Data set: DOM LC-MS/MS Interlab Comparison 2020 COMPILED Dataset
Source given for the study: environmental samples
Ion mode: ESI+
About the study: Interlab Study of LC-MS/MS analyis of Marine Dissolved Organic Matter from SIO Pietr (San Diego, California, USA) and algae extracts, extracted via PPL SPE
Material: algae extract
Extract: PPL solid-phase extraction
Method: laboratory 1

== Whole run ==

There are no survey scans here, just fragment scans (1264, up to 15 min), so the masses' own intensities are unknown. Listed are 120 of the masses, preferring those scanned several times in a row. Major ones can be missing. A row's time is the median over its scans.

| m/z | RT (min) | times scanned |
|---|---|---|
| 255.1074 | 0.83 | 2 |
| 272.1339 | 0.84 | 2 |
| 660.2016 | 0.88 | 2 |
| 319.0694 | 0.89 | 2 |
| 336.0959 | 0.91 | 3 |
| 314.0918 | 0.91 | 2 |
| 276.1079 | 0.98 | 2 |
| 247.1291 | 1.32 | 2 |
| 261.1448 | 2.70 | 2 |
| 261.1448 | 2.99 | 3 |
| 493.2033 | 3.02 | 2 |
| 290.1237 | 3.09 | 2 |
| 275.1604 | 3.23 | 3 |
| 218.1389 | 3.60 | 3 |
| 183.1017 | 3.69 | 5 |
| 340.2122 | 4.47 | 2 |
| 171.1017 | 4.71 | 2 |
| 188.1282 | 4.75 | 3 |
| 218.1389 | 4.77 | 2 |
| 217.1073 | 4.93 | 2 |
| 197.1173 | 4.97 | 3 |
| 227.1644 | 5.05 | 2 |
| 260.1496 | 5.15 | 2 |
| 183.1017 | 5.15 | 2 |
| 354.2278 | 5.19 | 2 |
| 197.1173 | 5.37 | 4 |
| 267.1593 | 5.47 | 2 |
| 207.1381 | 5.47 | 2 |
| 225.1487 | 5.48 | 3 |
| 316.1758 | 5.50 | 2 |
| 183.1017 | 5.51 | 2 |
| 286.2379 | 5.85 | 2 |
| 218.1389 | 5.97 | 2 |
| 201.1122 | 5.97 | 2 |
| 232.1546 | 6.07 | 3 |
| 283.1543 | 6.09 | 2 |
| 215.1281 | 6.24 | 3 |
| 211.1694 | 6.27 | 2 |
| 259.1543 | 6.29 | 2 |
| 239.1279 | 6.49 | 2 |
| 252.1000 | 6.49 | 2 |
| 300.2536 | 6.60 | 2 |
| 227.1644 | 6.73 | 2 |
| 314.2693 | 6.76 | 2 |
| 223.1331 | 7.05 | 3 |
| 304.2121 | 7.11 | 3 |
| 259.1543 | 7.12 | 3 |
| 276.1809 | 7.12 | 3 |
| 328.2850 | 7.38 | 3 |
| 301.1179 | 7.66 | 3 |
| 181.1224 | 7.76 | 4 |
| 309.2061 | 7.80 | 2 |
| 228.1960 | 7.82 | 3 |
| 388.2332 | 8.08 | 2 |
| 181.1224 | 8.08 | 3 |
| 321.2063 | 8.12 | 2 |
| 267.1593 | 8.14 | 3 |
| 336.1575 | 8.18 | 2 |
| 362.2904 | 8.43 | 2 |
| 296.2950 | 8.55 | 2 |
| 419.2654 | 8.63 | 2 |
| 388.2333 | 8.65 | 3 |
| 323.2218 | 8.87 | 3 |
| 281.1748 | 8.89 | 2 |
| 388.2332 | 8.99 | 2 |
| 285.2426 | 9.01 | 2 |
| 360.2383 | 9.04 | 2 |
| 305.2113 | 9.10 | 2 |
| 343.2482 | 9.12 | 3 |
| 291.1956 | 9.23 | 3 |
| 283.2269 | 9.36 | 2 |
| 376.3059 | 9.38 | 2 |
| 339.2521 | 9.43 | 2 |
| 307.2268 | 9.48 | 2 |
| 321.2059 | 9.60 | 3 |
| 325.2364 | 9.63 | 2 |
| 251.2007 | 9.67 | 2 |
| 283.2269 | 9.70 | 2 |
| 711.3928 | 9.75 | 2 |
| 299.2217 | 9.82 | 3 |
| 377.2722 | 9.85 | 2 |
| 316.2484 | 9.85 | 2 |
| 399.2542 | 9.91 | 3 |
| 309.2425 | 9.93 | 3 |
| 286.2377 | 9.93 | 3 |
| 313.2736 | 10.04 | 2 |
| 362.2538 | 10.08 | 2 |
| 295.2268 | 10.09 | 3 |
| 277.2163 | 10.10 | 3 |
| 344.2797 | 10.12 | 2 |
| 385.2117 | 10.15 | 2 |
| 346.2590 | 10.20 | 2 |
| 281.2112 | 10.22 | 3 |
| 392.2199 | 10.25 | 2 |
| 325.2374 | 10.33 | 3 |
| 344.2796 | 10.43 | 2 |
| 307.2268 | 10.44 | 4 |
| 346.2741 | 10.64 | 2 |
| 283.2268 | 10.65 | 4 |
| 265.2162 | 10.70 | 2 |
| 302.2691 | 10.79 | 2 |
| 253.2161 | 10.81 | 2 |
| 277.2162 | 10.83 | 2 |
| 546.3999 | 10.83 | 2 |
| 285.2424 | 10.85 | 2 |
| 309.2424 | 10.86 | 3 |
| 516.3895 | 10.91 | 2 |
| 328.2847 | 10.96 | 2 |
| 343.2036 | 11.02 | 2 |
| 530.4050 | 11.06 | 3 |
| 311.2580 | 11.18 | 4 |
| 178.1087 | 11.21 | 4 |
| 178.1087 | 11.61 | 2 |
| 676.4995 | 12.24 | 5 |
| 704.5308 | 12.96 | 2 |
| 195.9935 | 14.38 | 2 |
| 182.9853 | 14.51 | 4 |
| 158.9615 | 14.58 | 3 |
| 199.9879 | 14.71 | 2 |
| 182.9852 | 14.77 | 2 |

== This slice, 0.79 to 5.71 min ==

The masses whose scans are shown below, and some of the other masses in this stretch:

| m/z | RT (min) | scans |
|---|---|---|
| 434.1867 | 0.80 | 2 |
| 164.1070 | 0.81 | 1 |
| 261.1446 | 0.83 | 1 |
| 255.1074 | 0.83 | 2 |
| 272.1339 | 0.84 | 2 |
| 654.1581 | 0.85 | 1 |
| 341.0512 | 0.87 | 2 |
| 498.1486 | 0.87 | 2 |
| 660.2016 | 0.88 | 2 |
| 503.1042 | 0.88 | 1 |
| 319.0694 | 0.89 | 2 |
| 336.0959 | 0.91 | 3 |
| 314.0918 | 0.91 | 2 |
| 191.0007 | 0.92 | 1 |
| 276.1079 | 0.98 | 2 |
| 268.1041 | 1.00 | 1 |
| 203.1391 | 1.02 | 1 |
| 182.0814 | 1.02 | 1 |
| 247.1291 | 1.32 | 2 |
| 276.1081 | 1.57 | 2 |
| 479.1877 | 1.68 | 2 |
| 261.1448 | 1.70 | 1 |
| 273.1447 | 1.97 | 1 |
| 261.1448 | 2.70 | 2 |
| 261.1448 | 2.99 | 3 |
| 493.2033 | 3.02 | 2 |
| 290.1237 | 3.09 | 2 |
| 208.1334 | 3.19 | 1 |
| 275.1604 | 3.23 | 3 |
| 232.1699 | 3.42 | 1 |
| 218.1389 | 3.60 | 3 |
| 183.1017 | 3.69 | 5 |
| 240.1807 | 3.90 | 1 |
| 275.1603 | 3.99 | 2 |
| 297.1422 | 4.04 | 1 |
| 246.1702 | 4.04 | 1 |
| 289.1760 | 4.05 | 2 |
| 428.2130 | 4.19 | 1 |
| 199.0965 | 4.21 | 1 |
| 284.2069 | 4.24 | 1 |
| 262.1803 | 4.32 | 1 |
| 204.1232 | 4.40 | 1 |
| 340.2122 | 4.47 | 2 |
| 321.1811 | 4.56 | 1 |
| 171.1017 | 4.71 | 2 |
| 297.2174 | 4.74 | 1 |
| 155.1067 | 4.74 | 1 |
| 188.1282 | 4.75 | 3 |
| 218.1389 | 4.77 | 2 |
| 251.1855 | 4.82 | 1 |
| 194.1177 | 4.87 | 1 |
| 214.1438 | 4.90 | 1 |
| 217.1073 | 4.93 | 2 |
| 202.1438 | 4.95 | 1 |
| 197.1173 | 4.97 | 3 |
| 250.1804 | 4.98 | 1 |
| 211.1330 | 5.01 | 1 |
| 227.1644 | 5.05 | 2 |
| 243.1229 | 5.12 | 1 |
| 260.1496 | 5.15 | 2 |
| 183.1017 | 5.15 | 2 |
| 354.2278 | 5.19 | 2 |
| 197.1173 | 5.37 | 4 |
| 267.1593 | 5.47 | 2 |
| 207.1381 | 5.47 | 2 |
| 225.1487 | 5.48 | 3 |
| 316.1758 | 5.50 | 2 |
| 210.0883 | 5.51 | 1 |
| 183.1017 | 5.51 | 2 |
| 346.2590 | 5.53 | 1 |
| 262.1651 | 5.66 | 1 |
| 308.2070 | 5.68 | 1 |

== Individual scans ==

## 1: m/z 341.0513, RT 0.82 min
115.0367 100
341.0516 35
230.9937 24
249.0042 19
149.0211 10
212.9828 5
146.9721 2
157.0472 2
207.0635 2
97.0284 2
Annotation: [M+Na]+ of C9H18O10S; probably O=S(=O)(O)CC1OC(OCC(O)CO)C(O)C(O)C1O or a near isomer. Likely class: Glycerolipids.
Fragment ions: m/z 115.0367 C3H8NaO3+; m/z 249.0042 C6H10NaO7S+ (C3H8O3 lost); m/z 341.0516 C9H18NaO10S+ (precursor)

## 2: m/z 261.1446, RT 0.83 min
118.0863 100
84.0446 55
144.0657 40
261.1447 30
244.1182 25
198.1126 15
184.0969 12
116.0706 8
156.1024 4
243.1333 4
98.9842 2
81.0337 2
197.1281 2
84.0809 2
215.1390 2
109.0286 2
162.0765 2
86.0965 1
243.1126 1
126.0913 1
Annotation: Ion C11H21N2O5+, likely [M+H]+ of C11H20N2O5; structure open. Likely class: Carboxylic acids and derivatives.
Possible structures for C11H20N2O5 [M+H]+ (probability): 16% COC(=O)C(N)CCC(=O)NC(C(=O)O)C(C)C (in silico); 84% other
Fragment ions: m/z 84.0446 C4H6NO+ (C7H15NO4 lost); m/z 116.0706 C5H10NO2+ (C6H11NO3 lost); m/z 118.0863 C5H12NO2+ (C6H9NO3 lost); m/z 144.0657 C6H10NO3+ (C5H11NO2 lost); m/z 156.1024 C8H14NO2+ (C3H7NO3 lost); m/z 184.0969 C9H14NO3+ (C2H7NO2 lost); m/z 198.1126 C10H16NO3+ (CH5NO2 lost); m/z 244.1182 C11H18NO5+ (NH3 lost); m/z 261.1447 C11H21N2O5+ (precursor)

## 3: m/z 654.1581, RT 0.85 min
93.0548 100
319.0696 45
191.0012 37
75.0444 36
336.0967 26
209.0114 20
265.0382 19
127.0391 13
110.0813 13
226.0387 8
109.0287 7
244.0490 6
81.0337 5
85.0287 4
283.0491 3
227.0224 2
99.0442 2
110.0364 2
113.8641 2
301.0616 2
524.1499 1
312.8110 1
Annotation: Comes out with scan 1, and the two masses fit one molecule, C9H18O10S, as [M+Na]+ there and [2M+NH4]+ here. So this ion is probably C18H40NO20S2+.
Fragment ions: m/z 75.0444 C3H7O2+; m/z 81.0337 C5H5O+; m/z 93.0548 C3H9O3+; m/z 109.0287 C6H5O2+; m/z 127.0391 C6H7O3+; m/z 191.0012 C6H7O5S+; m/z 209.0114 C6H9O6S+; m/z 226.0387 C6H12NO6S+; m/z 244.0490 C6H14NO7S+; m/z 265.0382 C9H13O7S+; m/z 319.0696 C9H19O10S+; m/z 336.0967 C9H22NO10S+

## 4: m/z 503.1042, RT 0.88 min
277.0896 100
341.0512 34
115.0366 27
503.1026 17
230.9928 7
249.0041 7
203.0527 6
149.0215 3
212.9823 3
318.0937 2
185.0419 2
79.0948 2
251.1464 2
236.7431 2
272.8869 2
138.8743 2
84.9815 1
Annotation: Ion C15H28NaO15S+, likely [M+Na]+ of C15H28O15S; structure open. Likely class: Glycerolipids.
Fragment ions: m/z 115.0366 C3H8NaO3+; m/z 277.0896 C9H18NaO8+; m/z 341.0512 C9H18NaO10S+ (C6H10O5 lost); m/z 503.1026 C15H28NaO15S+ (precursor)

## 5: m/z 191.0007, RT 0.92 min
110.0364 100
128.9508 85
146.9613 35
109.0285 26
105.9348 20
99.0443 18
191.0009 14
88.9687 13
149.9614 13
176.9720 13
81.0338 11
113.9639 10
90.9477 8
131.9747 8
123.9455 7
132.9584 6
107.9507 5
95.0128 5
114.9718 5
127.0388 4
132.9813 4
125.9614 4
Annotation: Ion C6H7O5S+, likely [M+H]+ of C6H6O5S; structure open.
Possible structures for C6H6O5S [M+H]+ (probability): 36% Dobesilic acid, O=S(=O)(O)c1cc(O)ccc1O; 11% 3,4-dihydroxybenzenesulfonic acid, O=S(=O)(O)c1ccc(O)c(O)c1; 4% 3,5-dihydroxybenzenesulfonic acid, O=S(=O)(O)c1cc(O)cc(O)c1; 49% other
Fragment ions: m/z 81.0338 C5H5O+ (CH2O4S lost); m/z 88.9687 C2HO2S+ (C4H6O3 lost); m/z 95.0128 C5H3O2+ (CH4O3S lost); m/z 99.0443 C5H7O2+ (CO3S lost); m/z 109.0285 C6H5O2+ (H2O3S lost); m/z 110.0364 C6H6O2+•; m/z 127.0388 C6H7O3+ (O2S lost); m/z 132.9584 C3HO4S+ (C3H6O lost); m/z 191.0009 C6H7O5S+ (precursor)

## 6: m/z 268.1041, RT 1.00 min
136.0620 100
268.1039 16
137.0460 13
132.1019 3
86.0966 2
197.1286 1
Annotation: Ion C10H14N5O4+, likely [M+H]+ of C10H13N5O4; structure open. Likely class: Purine nucleosides.
Possible structures for C10H13N5O4 [M+H]+ (probability): 28% Adenosine, Nc1ncnc2c1ncn2C1OC(CO)C(O)C1O; 72% other
Fragment ions: m/z 136.0620 C5H6N5+ (C5H8O4 lost); m/z 137.0460 C5H5N4O+ (C5H9NO3 lost); m/z 268.1039 C10H14N5O4+ (precursor)

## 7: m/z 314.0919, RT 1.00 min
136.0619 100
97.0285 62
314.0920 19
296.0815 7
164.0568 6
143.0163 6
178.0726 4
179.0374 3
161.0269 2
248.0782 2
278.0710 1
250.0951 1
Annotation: C11H15N5O4S, seen as [M+H]+. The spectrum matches 5'-Deoxy-5'-(methylsulfinyl)adenosine, CS(=O)CC1OC(n2cnc3c(N)ncnc32)C(O)C1O (MSI level 2). Compound class: Nucleosides, nucleotides, and analogues / 5'-deoxyribonucleosides.
Fragment ions: m/z 97.0285 C5H5O2+; m/z 136.0619 C5H6N5+ protonated adenine; m/z 143.0163 C6H7O2S+ (C5H9N5O2 lost); m/z 164.0568 C6H6N5O+ (C5H10O3S lost); m/z 178.0726 C7H8N5O+ (C4H8O3S lost); m/z 314.0920 C11H16N5O4S+ (precursor)

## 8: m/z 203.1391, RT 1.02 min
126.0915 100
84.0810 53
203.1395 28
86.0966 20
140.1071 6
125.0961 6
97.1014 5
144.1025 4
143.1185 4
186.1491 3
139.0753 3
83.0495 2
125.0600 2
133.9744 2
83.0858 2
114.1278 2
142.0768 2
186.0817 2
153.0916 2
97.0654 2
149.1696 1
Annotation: Ion C9H19N2O3+, likely [M+H]+ of C9H18N2O3; structure open.
Fragment ions: m/z 84.0810 C5H10N+ (C4H9NO3 lost); m/z 86.0966 C5H12N+ (C4H7NO3 lost); m/z 97.1014 C7H13+ (C2H6N2O3 lost); m/z 125.0961 C8H13O+ (CH6N2O2 lost); m/z 126.0915 C7H12NO+ (C2H7NO2 lost); m/z 140.1071 C8H14NO+ (CH5NO2 lost); m/z 203.1395 C9H19N2O3+ (precursor)

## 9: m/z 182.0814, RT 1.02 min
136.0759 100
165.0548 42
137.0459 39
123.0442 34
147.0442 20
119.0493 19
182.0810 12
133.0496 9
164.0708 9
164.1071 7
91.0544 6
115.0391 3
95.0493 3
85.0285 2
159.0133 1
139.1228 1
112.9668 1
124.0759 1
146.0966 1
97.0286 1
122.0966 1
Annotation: Putatively Tyrosine (C9H11NO3, [M+H]+): OC(=O)C(N)Cc1ccc(O)cc1. Class: Carboxylic acids and derivatives.
Fragment ions: m/z 91.0544 C7H7+ (C2H5NO3 lost); m/z 95.0493 C6H7O+ (C3H5NO2 lost); m/z 119.0493 C8H7O+ (CH5NO2 lost); m/z 123.0442 C7H7O2+ (C2H5NO lost); m/z 136.0759 C8H10NO+ (CH2O2 lost); m/z 147.0442 C9H7O2+ (H2O + NH3 lost); m/z 165.0548 C9H9O3+ (NH3 lost); m/z 182.0810 C9H12NO3+ (precursor)

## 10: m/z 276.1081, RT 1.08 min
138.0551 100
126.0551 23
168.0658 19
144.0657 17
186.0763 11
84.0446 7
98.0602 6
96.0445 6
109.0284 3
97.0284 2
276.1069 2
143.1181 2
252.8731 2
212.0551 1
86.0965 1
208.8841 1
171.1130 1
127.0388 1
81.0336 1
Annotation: Composition C11H18NO7+; not identified further. Likely class: Organooxygen compounds.
Fragment ions: m/z 84.0446 C4H6NO+ (C7H12O6 lost); m/z 96.0445 C5H6NO+ (C6H12O6 lost); m/z 98.0602 C5H8NO+ (C6H10O6 lost); m/z 126.0551 C6H8NO2+ (C5H10O5 lost); m/z 138.0551 C7H8NO2+ (C4H10O5 lost); m/z 144.0657 C6H10NO3+ (C5H8O4 lost); m/z 168.0658 C8H10NO3+ (C3H8O4 lost); m/z 186.0763 C8H12NO4+ (C3H6O3 lost); m/z 276.1069 C11H18NO7+ (precursor)

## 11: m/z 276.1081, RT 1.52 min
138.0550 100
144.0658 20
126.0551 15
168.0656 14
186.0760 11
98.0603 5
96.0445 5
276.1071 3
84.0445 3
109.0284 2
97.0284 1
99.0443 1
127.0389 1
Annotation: Composition C11H18NO7+; not identified further. Likely class: Organooxygen compounds.
Fragment ions: m/z 96.0445 C5H6NO+ (C6H12O6 lost); m/z 98.0603 C5H8NO+ (C6H10O6 lost); m/z 126.0551 C6H8NO2+ (C5H10O5 lost); m/z 138.0550 C7H8NO2+ (C4H10O5 lost); m/z 144.0658 C6H10NO3+ (C5H8O4 lost); m/z 168.0656 C8H10NO3+ (C3H8O4 lost); m/z 186.0760 C8H12NO4+ (C3H6O3 lost); m/z 276.1071 C11H18NO7+ (precursor)

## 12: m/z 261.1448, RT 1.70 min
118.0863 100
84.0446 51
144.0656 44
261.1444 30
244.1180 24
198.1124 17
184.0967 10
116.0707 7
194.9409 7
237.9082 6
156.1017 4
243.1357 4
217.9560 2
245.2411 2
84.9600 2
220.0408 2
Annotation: Ion C11H21N2O5+, likely [M+H]+ of C11H20N2O5; structure open. Likely class: Carboxylic acids and derivatives.
Possible structures for C11H20N2O5 [M+H]+ (probability): 12% COC(=O)C(N)CCC(=O)NC(C(=O)O)C(C)C (in silico); 88% other
Fragment ions: m/z 84.0446 C4H6NO+ (C7H15NO4 lost); m/z 116.0707 C5H10NO2+ (C6H11NO3 lost); m/z 118.0863 C5H12NO2+ (C6H9NO3 lost); m/z 144.0656 C6H10NO3+ (C5H11NO2 lost); m/z 156.1017 C8H14NO2+ (C3H7NO3 lost); m/z 184.0967 C9H14NO3+ (C2H7NO2 lost); m/z 198.1124 C10H16NO3+ (CH5NO2 lost); m/z 244.1180 C11H18NO5+ (NH3 lost); m/z 261.1444 C11H21N2O5+ (precursor)

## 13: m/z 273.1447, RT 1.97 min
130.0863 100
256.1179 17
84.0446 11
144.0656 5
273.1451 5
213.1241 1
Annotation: Ion C12H21N2O5+, likely [M+H]+ of C12H20N2O5; structure open. Likely class: Carboxylic acids and derivatives.
Fragment ions: m/z 84.0446 C4H6NO+ (C8H15NO4 lost); m/z 130.0863 C6H12NO2+ (C6H9NO3 lost); m/z 144.0656 C6H10NO3+ (C6H11NO2 lost); m/z 256.1179 C12H18NO5+ (NH3 lost); m/z 273.1451 C12H21N2O5+ (precursor)

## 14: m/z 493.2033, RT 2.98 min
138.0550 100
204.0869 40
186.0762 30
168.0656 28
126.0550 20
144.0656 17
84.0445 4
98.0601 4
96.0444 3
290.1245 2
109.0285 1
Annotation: Composition C20H33N2O12+; not identified further. Likely class: Organooxygen compounds.
Fragment ions: m/z 84.0445 C4H6NO+; m/z 98.0601 C5H8NO+; m/z 126.0550 C6H8NO2+; m/z 138.0550 C7H8NO2+; m/z 144.0656 C6H10NO3+; m/z 168.0656 C8H10NO3+; m/z 186.0762 C8H12NO4+; m/z 204.0869 C8H14NO5+

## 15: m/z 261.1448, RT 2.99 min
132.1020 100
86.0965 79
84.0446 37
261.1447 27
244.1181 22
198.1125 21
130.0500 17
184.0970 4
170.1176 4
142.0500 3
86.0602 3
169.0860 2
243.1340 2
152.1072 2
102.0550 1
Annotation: C11H20N2O5, seen as [M+H]+. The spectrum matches gamma-Glutamylleucine, CC(C)CC(NC(=O)CCC(N)C(=O)O)C(=O)O (MSI level 2). A positional isomer or stereoisomer could give the same spectrum. Belongs to Organic acids and derivatives > Carboxylic acids and derivatives.
Fragment ions: m/z 84.0446 C4H6NO+ (C7H15NO4 lost); m/z 86.0602 C4H8NO+ (C7H13NO4 lost); m/z 86.0965 C5H12N+ (C6H9NO5 lost); m/z 102.0550 C4H8NO2+ (C7H13NO3 lost); m/z 130.0500 C5H8NO3+ (C6H13NO2 lost); m/z 132.1020 C6H14NO2+ (C5H7NO3 lost); m/z 142.0500 C6H8NO3+ (C5H13NO2 lost); m/z 152.1072 C9H14NO+ (C2H7NO4 lost); m/z 169.0860 C9H13O3+ (C2H8N2O2 lost); m/z 170.1176 C9H16NO2+ (C2H5NO3 lost); m/z 198.1125 C10H16NO3+ (CH5NO2 lost); m/z 243.1340 C11H19N2O4+ (H2O lost); m/z 244.1181 C11H18NO5+ (NH3 lost); m/z 261.1447 C11H21N2O5+ (precursor)

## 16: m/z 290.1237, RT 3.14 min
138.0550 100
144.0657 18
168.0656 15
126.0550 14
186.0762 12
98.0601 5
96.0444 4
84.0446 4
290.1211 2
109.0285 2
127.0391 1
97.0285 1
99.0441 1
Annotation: Composition C12H20NO7+; not identified further. Likely class: Organooxygen compounds.
Fragment ions: m/z 98.0601 C5H8NO+ (C7H12O6 lost); m/z 126.0550 C6H8NO2+ (C6H12O5 lost); m/z 138.0550 C7H8NO2+ (C5H12O5 lost); m/z 144.0657 C6H10NO3+ (C6H10O4 lost); m/z 168.0656 C8H10NO3+ (C4H10O4 lost); m/z 186.0762 C8H12NO4+ (C4H8O3 lost); m/z 290.1211 C12H20NO7+ (precursor)

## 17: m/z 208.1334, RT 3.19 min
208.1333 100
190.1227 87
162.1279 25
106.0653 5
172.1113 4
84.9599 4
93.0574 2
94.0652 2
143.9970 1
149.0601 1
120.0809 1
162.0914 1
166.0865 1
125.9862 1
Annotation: Composition C12H18NO2+; not identified further.
Fragment ions: m/z 106.0653 C7H8N+ (C5H10O2 lost); m/z 162.1279 C11H16N+ (CH2O2 lost); m/z 172.1113 C12H14N+ (2 H2O lost); m/z 190.1227 C12H16NO+ (H2O lost); m/z 208.1333 C12H18NO2+ (precursor)

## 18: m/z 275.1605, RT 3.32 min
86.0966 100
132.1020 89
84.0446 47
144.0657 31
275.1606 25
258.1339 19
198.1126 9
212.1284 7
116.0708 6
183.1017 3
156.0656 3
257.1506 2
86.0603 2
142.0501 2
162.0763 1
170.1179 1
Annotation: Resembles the [M+H]+ spectrum of gamma-Glutamylleucine (CC(C)CC(NC(=O)CCC(N)C(=O)O)C(=O)O, m/z 261.1445); the precursor differs by +CH2. Ion C12H23N2O5+, neutral C12H22N2O5. Reads as one more CH2 (methylated form or homolog).
Fragment ions: m/z 84.0446 C4H6NO+ (C8H17NO4 lost); m/z 86.0603 C4H8NO+ (C8H15NO4 lost); m/z 86.0966 C5H12N+ (C7H11NO5 lost); m/z 116.0708 C5H10NO2+ (C7H13NO3 lost); m/z 132.1020 C6H14NO2+ (C6H9NO3 lost); m/z 142.0501 C6H8NO3+ (C6H15NO2 lost); m/z 144.0657 C6H10NO3+ (C6H13NO2 lost); m/z 156.0656 C7H10NO3+ (C5H13NO2 lost); m/z 170.1179 C9H16NO2+ (C3H7NO3 lost); m/z 183.1017 C10H15O3+ (C2H8N2O2 lost); m/z 198.1126 C10H16NO3+ (C2H7NO2 lost); m/z 212.1284 C11H18NO3+ (CH5NO2 lost); m/z 257.1506 C12H21N2O4+ (H2O lost); m/z 258.1339 C12H20NO5+ (NH3 lost); m/z 275.1606 C12H23N2O5+ (precursor)

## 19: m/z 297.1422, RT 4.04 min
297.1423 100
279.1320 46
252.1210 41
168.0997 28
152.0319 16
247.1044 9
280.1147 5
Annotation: Ion C12H22N2NaO5+, likely [M+Na]+ of C12H22N2O5; structure open. Likely class: Carboxylic acids and derivatives.
Possible structures for C12H22N2O5 [M+Na]+ (probability): 17% 7-[[(4S)-4-amino-4-carboxybutanoyl]amino]heptanoic acid, NC(CCC(=O)NCCCCCCC(=O)O)C(=O)O; 4% COC(=O)CCCCCNC(=O)CCC(N)C(=O)O (in silico); 79% other
Fragment ions: m/z 152.0319 C5H7NNaO3+ (C7H15NO2 lost); m/z 168.0997 C7H15NNaO2+ (C5H7NO3 lost); m/z 252.1210 C11H19NNaO4+ (CH3NO lost); m/z 279.1320 C12H20N2NaO4+ (H2O lost); m/z 280.1147 C12H19NNaO5+ (NH3 lost); m/z 297.1423 C12H22N2NaO5+ (precursor)

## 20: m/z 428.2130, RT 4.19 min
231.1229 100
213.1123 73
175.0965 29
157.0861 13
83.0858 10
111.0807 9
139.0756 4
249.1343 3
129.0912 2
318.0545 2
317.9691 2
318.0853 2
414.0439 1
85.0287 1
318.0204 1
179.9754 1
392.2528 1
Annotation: Ion C17H34NO11+, likely [M+NH4]+ of C17H30O11; structure open. Likely class: Saccharolipids.
Fragment ions: m/z 83.0858 C6H11+; m/z 111.0807 C7H11O+; m/z 157.0861 C8H13O3+; m/z 175.0965 C8H15O4+; m/z 213.1123 C11H17O4+; m/z 231.1229 C11H19O5+ (C6H15NO6 lost)

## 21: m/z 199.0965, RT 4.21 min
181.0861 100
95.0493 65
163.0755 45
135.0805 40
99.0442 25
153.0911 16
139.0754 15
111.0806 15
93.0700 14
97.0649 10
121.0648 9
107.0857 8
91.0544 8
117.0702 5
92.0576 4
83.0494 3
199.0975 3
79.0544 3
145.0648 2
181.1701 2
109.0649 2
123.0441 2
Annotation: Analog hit: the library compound | CC=CC(CC(=O)O)CC(=O)O | [M+H]+ | delta +26.0157 | +C2H2. That gives C10H14O4 ([M+H]+). The link is tentative.
Fragment ions: m/z 79.0544 C6H7+ (C4H8O4 lost); m/z 91.0544 C7H7+ (C3H8O4 lost); m/z 95.0493 C6H7O+ (C4H8O3 lost); m/z 107.0857 C8H11+ (C2H4O4 lost); m/z 109.0649 C7H9O+ (C3H6O3 lost); m/z 111.0806 C7H11O+ (C3H4O3 lost); m/z 117.0702 C9H9+; m/z 121.0648 C8H9O+ (C2H6O3 lost); m/z 123.0441 C7H7O2+ (C3H8O2 lost); m/z 135.0805 C9H11O+ (CH2O2 + H2O lost); m/z 139.0754 C8H11O2+ (C2H4O2 lost); m/z 153.0911 C9H13O2+ (CH2O2 lost); m/z 163.0755 C10H11O2+ (2 H2O lost); m/z 181.0861 C10H13O3+ (H2O lost); m/z 199.0975 C10H15O4+ (precursor)

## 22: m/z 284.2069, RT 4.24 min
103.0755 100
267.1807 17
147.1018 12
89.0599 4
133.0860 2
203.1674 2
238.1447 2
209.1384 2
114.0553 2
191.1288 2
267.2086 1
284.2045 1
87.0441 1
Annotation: Ion C12H30NO6+, likely [M+NH4]+ of C12H26O6; structure open. Likely class: Organooxygen compounds.
Fragment ions: m/z 89.0599 C4H9O2+; m/z 103.0755 C5H11O2+; m/z 147.1018 C7H15O3+; m/z 267.1807 C12H27O6+ (NH3 lost); m/z 284.2045 C12H30NO6+ (precursor)

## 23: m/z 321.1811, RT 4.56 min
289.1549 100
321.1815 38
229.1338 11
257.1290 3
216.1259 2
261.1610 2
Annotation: Ion formula probably C17H25N2O4+.
Fragment ions: m/z 229.1338 C14H17N2O+ (C3H8O3 lost); m/z 289.1549 C16H21N2O3+ (CH4O lost); m/z 321.1815 C17H25N2O4+ (precursor)

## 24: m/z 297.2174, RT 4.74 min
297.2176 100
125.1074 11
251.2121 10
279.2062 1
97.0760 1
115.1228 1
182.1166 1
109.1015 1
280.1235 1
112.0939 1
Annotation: Ion C16H29N2O3+, likely [M+H]+ of C16H28N2O3; structure open.
Fragment ions: m/z 97.0760 C5H9N2+; m/z 109.1015 C8H13+ (C8H16N2O3 lost); m/z 115.1228 C6H15N2+ (C10H14O3 lost); m/z 125.1074 C7H13N2+ (C9H16O3 lost); m/z 251.2121 C15H27N2O+ (CH2O2 lost); m/z 279.2062 C16H27N2O2+ (H2O lost); m/z 297.2176 C16H29N2O3+ (precursor)

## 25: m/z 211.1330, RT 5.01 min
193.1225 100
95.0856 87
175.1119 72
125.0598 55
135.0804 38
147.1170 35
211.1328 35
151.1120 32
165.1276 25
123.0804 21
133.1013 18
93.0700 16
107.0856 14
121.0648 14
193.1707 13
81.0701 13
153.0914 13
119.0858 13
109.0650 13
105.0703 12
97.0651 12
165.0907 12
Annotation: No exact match. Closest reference: 2-(6-hydroxy-6-methyloctyl)-2H-furan-5-one, CCC(C)(O)CCCCCC1C=CC(=O)O1 ([M+H-H2O]+ 209.1536), shifted by +1.9793 (+O -CH2). That gives C12H19O3+. The link is tentative.
Fragment ions: m/z 81.0701 C6H9+ (C6H10O3 lost); m/z 93.0700 C7H9+ (C5H10O3 lost); m/z 95.0856 C7H11+ (C5H8O3 lost); m/z 97.0651 C6H9O+ (C6H10O2 lost); m/z 105.0703 C8H9+ (C4H10O3 lost); m/z 107.0856 C8H11+ (C4H8O3 lost); m/z 109.0650 C7H9O+ (C5H10O2 lost); m/z 119.0858 C9H11+ (C3H8O3 lost); m/z 121.0648 C8H9O+ (C4H10O2 lost); m/z 123.0804 C8H11O+ (C4H8O2 lost); m/z 125.0598 C7H9O2+ (C5H10O lost); m/z 133.1013 C10H13+ (C2H6O3 lost); m/z 135.0804 C9H11O+ (C3H8O2 lost); m/z 147.1170 C11H15+ (CH2O2 + H2O lost); m/z 151.1120 C10H15O+ (C2H4O2 lost); m/z 153.0914 C9H13O2+ (C3H6O lost); m/z 165.1276 C11H17O+ (CH2O2 lost); m/z 175.1119 C12H15O+ (2 H2O lost); m/z 193.1225 C12H17O2+ (H2O lost); m/z 211.1328 C12H19O3+ (precursor)

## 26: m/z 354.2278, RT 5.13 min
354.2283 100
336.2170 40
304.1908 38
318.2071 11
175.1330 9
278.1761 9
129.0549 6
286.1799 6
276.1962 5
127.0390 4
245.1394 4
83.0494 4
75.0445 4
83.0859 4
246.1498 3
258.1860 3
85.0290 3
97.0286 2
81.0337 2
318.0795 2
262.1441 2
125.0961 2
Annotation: Ion C19H32NO5+, likely [M+H]+ of C19H31NO5; structure open.
Fragment ions: m/z 75.0445 C3H7O2+; m/z 81.0337 C5H5O+; m/z 83.0494 C5H7O+; m/z 83.0859 C6H11+; m/z 85.0290 C4H5O2+; m/z 97.0286 C5H5O2+; m/z 125.0961 C8H13O+; m/z 127.0390 C6H7O3+; m/z 129.0549 C6H9O3+; m/z 175.1330 C9H19O3+ (C10H13NO2 lost); m/z 245.1394 C12H21O5+ (C7H11N lost); m/z 258.1860 C17H24NO+; m/z 276.1962 C17H26NO2+ (C2H6O3 lost); m/z 278.1761 C16H24NO3+ (C3H8O2 lost); m/z 286.1799 C18H24NO2+; m/z 304.1908 C18H26NO3+; m/z 318.2071 C19H28NO3+ (2 H2O lost); m/z 336.2170 C19H30NO4+ (H2O lost); m/z 354.2283 C19H32NO5+ (precursor)

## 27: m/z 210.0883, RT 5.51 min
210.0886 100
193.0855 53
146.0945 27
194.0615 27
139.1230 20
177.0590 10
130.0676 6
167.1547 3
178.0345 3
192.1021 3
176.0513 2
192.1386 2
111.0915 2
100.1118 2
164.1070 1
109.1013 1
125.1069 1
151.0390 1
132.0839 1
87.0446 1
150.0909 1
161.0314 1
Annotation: Unknown.

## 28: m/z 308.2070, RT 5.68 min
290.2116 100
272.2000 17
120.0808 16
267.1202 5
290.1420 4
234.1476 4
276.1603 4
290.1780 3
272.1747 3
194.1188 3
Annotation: Ion formula probably C14H30NO6+. This spectrum alone may not be enough to confirm it. Some main peaks are unassigned, so the spectrum may be mixed.

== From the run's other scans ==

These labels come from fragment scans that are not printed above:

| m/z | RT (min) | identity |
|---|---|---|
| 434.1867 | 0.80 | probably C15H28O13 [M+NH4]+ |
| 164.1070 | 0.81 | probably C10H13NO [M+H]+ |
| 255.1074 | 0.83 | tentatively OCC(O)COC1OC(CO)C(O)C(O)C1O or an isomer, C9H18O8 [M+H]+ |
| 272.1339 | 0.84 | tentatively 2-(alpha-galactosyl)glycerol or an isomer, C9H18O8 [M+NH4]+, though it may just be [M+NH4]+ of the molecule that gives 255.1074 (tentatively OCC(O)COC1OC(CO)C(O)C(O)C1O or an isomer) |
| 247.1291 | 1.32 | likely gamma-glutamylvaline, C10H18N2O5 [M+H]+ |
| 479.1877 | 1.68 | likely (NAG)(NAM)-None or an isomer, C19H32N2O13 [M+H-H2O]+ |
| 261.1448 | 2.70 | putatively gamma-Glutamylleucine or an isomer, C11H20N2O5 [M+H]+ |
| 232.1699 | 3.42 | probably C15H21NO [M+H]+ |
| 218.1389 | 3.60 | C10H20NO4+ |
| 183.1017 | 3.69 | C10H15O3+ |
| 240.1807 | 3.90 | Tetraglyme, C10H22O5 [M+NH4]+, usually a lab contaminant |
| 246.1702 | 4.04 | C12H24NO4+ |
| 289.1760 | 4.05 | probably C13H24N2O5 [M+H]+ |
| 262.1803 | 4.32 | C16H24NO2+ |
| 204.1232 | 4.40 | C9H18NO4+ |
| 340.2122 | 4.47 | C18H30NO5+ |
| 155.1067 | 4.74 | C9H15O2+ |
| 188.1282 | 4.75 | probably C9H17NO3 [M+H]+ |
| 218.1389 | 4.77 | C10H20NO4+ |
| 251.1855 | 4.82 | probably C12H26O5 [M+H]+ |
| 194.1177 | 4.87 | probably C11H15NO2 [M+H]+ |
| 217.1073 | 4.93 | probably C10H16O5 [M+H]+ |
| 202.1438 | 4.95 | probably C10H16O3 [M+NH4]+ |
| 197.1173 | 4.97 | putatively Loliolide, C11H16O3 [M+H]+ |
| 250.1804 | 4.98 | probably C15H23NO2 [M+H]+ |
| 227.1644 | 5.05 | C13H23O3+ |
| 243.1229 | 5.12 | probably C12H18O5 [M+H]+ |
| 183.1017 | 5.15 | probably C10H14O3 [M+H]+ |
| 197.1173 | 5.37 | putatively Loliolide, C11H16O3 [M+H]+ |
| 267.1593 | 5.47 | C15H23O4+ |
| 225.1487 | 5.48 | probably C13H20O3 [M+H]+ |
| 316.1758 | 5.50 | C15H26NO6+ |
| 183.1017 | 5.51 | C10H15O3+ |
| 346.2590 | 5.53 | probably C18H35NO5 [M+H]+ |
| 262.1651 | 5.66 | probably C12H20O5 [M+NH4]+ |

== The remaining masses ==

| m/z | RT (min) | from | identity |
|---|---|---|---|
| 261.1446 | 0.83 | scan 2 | probably C11H20N2O5 [M+H]+ |
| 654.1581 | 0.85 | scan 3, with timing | probably [2M+NH4]+ of the molecule that gives 341.0512 (likely O=S(=O)(O)CC1OC(OCC(O)CO)C(O)C(O)C1O or an isomer) |
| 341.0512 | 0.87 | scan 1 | likely O=S(=O)(O)CC1OC(OCC(O)CO)C(O)C(O)C1O or an isomer, C9H18O10S [M+Na]+ |
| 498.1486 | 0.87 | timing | probably [M+NH4]+ of the molecule that gives 503.1042 (C15H28O15S) |
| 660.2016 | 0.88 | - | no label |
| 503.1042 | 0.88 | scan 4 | probably C15H28O15S [M+Na]+ |
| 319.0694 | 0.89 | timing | probably [M+H]+ of the molecule that gives 341.0512 (likely O=S(=O)(O)CC1OC(OCC(O)CO)C(O)C(O)C1O or an isomer) |
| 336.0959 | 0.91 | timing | probably [M+NH4]+ of the molecule that gives 341.0512 (likely O=S(=O)(O)CC1OC(OCC(O)CO)C(O)C(O)C1O or an isomer) |
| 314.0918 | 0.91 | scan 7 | putatively 5'-Deoxy-5'-(methylsulfinyl)adenosine, C11H15N5O4S [M+H]+ |
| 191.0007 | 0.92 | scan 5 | probably C6H6O5S [M+H]+ |
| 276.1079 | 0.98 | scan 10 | C11H18NO7+ |
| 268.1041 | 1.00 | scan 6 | probably C10H13N5O4 [M+H]+ |
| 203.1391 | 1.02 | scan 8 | probably C9H18N2O3 [M+H]+ |
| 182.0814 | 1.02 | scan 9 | putatively Tyrosine, C9H11NO3 [M+H]+ |
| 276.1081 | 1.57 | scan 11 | C11H18NO7+ |
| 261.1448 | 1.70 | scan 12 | probably C11H20N2O5 [M+H]+ |
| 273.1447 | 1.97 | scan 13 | probably C12H20N2O5 [M+H]+ |
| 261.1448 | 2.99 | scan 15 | putatively gamma-Glutamylleucine or an isomer, C11H20N2O5 [M+H]+ |
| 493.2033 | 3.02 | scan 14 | C20H33N2O12+ |
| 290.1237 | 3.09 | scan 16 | C12H20NO7+ |
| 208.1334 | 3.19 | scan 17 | C12H18NO2+ |
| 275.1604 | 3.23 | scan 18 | probably C12H22N2O5 [M+H]+ |
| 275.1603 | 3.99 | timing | probably [M+H]+ of the molecule that gives 297.1422 (C12H22N2O5) |
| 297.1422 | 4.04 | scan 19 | probably C12H22N2O5 [M+Na]+ |
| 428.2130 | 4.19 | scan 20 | probably C17H30O11 [M+NH4]+ |
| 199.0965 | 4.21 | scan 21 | probably C10H14O4 [M+H]+ |
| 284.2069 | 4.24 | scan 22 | probably C12H26O6 [M+NH4]+ |
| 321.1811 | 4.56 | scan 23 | tentatively C17H25N2O4+ |
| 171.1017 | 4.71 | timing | probably [M+H-NH3]+ of the molecule that gives 188.1282 (C9H17NO3) |
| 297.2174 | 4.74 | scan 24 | probably C16H28N2O3 [M+H]+ |
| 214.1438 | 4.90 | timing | probably [M+NH4]+ of the molecule that gives 197.1173 (putatively Loliolide) |
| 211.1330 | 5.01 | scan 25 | C12H19O3+ |
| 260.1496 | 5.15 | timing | probably [M+NH4]+ of the molecule that gives 243.1229 (C12H18O5) |
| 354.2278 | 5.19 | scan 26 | probably C19H31NO5 [M+H]+ |
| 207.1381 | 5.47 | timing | probably [M+H-H2O]+ of the molecule that gives 225.1487 (C13H20O3) |
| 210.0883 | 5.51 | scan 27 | no label |
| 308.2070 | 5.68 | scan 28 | tentatively C14H30NO6+ (the spectrum may be mixed) |

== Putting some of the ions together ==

- At 0.87 min, 4 masses probably come from one molecule, likely O=S(=O)(O)CC1OC(OCC(O)CO)C(O)C(O)C1O or an isomer (C9H18O10S): 341.0512 [M+Na]+, 319.0694 [M+H]+, 336.0959 [M+NH4]+ and 654.1581 [2M+NH4]+.
- At 0.88 min, 2 masses probably come from one molecule, C15H28O15S: 503.1042 [M+Na]+ and 498.1486 [M+NH4]+.
- At 4.04 min, 2 masses probably come from one molecule, C12H22N2O5: 297.1422 [M+Na]+ and 275.1603 [M+H]+.
- At 4.75 min, 2 masses probably come from one molecule, C9H17NO3: 188.1282 [M+H]+ and 171.1017 [M+H-NH3]+.
- At 4.97 min, 2 masses probably come from one molecule, putatively Loliolide (C11H16O3): 197.1173 [M+H]+ and 214.1438 [M+NH4]+.
- At 5.12 min, 2 masses probably come from one molecule, C12H18O5: 243.1229 [M+H]+ and 260.1496 [M+NH4]+.
- At 5.48 min, 2 masses probably come from one molecule, C13H20O3: 225.1487 [M+H]+ and 207.1381 [M+H-H2O]+.